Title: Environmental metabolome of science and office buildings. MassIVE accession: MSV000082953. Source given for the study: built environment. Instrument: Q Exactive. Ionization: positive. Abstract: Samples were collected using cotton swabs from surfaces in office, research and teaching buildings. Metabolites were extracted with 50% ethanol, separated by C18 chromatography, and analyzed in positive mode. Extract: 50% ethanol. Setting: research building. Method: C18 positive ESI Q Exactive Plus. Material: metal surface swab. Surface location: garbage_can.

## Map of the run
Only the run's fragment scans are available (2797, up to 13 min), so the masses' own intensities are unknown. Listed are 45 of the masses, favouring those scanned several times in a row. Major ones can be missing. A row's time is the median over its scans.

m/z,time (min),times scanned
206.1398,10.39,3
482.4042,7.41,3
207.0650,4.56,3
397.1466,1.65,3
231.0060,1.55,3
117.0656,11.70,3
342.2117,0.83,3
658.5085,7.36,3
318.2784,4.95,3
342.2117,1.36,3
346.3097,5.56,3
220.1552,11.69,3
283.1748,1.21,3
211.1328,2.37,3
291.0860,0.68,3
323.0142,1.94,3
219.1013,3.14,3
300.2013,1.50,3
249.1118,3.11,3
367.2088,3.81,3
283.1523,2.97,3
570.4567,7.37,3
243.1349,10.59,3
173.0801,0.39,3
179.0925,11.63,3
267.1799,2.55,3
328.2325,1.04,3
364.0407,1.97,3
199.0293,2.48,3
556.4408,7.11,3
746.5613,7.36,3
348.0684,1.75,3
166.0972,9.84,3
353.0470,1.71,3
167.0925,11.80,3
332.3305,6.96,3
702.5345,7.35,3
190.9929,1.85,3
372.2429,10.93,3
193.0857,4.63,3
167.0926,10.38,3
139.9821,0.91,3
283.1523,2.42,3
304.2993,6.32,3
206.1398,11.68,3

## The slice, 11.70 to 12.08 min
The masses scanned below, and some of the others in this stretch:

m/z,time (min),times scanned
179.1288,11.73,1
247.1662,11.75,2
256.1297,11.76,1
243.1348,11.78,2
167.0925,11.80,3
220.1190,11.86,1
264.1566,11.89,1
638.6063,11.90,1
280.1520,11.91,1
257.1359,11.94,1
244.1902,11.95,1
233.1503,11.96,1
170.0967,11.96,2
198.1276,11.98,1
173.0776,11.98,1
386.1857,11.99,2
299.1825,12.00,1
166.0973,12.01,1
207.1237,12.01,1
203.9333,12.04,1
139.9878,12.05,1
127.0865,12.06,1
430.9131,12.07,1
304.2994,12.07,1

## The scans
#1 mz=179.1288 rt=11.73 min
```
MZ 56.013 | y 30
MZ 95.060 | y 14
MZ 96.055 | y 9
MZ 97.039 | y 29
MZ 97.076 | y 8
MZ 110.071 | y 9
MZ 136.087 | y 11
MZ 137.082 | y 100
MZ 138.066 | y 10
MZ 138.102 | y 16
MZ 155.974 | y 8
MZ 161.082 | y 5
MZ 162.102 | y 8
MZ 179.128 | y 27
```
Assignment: Ion formula C9H15N4+; adduct and structure open.
Assigned peaks: m/z 95.060 C5H7N2+ (C4H8N2 lost); m/z 96.055 C4H6N3+ (C5H9N lost); m/z 97.076 C5H9N2+ (C4H6N2 lost); m/z 110.071 C5H8N3+ (C4H7N lost); m/z 136.087 C7H10N3+ (C2H5N lost); m/z 137.082 C6H9N4+ (C3H6 lost); m/z 138.102 C7H12N3+ (C2H3N lost); m/z 162.102 C9H12N3+ (NH3 lost); m/z 179.128 C9H15N4+ (precursor)

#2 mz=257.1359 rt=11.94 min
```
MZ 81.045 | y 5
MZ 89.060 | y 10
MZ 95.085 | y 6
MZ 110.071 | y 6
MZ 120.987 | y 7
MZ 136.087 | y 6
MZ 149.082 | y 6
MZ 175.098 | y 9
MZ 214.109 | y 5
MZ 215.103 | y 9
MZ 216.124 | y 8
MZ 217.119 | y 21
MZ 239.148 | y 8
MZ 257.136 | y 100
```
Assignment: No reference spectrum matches. No confident formula. Low-mass fragments fit 149.082 C7H9N4+, 136.087 C7H10N3+, 110.071 C5H8N3+, 95.085 C7H11+, 89.060 C4H9O2+, 81.045 C4H5N2+. Often a marker: 110.071 (histidine immonium), 89.060 (polyethylene glycol unit); isomers are possible.

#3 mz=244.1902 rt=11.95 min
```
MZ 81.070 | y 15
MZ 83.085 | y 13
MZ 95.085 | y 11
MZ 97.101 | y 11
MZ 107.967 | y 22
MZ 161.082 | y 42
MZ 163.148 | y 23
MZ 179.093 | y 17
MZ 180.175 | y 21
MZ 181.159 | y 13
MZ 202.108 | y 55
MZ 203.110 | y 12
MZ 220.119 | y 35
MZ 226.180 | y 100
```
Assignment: Likely formula C13H25NO3 ([M+H]+, ion C13H26NO3+).
Chance of each structure for C13H25NO3 [M+H]+: 13-amino-13-oxotridecanoic acid, NC(=O)CCCCCCCCCCCC(=O)O (in silico) 0.13; 12-formamidododecanoic acid, O=CNCCCCCCCCCCCC(=O)O 0.03; other 0.84
Assigned peaks: m/z 81.070 C6H9+; m/z 83.085 C6H11+; m/z 95.085 C7H11+; m/z 97.101 C7H13+; m/z 163.148 C12H19+; m/z 180.175 C12H22N+ (CH2O2 + H2O lost); m/z 181.159 C12H21O+ (CH5NO2 lost); m/z 226.180 C13H24NO2+ (H2O lost)

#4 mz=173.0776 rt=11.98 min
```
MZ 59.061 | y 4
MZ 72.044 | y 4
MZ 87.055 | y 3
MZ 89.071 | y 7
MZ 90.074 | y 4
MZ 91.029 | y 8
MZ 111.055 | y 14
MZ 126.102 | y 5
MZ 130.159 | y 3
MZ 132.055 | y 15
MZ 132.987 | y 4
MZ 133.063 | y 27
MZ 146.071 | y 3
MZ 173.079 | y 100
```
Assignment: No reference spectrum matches. No confident formula. Low-mass fragments fit 111.055 C5H7N2O+.

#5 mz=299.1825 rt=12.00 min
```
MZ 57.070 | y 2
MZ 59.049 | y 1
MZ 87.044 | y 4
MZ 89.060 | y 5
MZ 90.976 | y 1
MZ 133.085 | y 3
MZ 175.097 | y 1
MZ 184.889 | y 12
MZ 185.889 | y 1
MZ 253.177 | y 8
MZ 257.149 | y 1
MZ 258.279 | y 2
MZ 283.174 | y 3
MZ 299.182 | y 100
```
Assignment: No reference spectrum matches. No confident formula. Losses from the precursor: CH2O2 to 253.177. Low-mass fragments fit 133.085 C6H13O3+, 89.060 C4H9O2+, 87.044 C4H7O2+, 59.049 C3H7O+, 57.070 C4H9+. Often a marker: 133.085 (polyethylene glycol unit), 89.060 (polyethylene glycol unit); isomers are possible.

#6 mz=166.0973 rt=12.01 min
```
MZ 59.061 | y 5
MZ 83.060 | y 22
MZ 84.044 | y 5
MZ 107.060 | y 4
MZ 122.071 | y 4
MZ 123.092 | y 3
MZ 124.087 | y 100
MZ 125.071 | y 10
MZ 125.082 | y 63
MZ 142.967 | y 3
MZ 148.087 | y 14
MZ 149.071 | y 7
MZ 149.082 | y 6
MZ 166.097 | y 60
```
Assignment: Likely formula C8H11N3O ([M+H]+, ion C8H12N3O+).
Chance of each structure for C8H11N3O [M+H]+: N-(2,5-dimethylpyrimidin-4-yl)acetamide, CC(=O)Nc1nc(C)ncc1C (in silico) 0.09; CC(=O)Nc1cnc(C)nc1C (in silico) 0.04; CC(=O)Nc1nc(C)cnc1C (in silico) 0.04; other 0.83
Assigned peaks: m/z 59.061 C2H7N2+; m/z 83.060 C4H7N2+ (C4H5NO lost); m/z 84.044 C4H6NO+ (C4H6N2 lost); m/z 122.071 C6H8N3+ (C2H4O lost); m/z 124.087 C6H10N3+ (C2H2O lost); m/z 125.071 C6H9N2O+ (C2H3N lost); m/z 148.087 C8H10N3+ (H2O lost); m/z 149.071 C8H9N2O+ (NH3 lost); m/z 166.097 C8H12N3O+ (precursor)

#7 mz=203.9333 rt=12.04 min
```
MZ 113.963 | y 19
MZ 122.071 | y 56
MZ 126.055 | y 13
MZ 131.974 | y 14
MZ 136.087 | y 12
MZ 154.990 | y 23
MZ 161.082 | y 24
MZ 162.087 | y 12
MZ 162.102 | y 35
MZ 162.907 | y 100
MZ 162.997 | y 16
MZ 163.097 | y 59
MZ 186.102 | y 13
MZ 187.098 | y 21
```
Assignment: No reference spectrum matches. No confident formula.

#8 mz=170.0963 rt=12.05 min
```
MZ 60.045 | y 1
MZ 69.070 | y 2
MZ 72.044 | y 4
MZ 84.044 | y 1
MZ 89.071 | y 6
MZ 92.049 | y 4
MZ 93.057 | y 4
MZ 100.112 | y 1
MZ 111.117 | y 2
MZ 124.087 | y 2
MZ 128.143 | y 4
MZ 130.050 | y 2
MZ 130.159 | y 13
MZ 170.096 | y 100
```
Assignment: Best ion formula, uncertain: C12H12N+.

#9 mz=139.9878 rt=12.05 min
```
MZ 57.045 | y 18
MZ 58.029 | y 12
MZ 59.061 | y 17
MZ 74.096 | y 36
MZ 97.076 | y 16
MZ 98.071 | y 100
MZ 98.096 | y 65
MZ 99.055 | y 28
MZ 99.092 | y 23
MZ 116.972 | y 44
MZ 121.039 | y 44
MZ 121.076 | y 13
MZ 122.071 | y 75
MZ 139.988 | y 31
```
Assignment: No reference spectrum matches. No confident formula.

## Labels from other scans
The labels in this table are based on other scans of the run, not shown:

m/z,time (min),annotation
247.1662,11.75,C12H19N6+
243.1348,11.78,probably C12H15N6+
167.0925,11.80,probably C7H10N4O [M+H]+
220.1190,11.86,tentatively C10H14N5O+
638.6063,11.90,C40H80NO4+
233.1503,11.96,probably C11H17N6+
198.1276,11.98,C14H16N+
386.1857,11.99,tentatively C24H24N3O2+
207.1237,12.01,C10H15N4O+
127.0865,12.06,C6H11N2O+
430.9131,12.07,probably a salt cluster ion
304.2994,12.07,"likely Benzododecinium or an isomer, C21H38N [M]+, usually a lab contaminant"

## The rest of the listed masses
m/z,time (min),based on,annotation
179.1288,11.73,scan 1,C9H15N4+
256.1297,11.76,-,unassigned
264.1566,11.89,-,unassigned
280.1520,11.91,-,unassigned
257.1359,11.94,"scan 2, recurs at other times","unassigned (perhaps background, or a peak's tail)"
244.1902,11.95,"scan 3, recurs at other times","probably C13H25NO3 [M+H]+ (perhaps background, or a peak's tail)"
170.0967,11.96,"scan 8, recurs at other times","tentatively C12H12N+ (perhaps background, or a peak's tail)"
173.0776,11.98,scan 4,unassigned
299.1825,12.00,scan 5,unassigned
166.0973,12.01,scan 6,probably C8H11N3O [M+H]+
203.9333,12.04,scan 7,unassigned
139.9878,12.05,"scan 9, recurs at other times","unassigned (perhaps background, or a peak's tail)"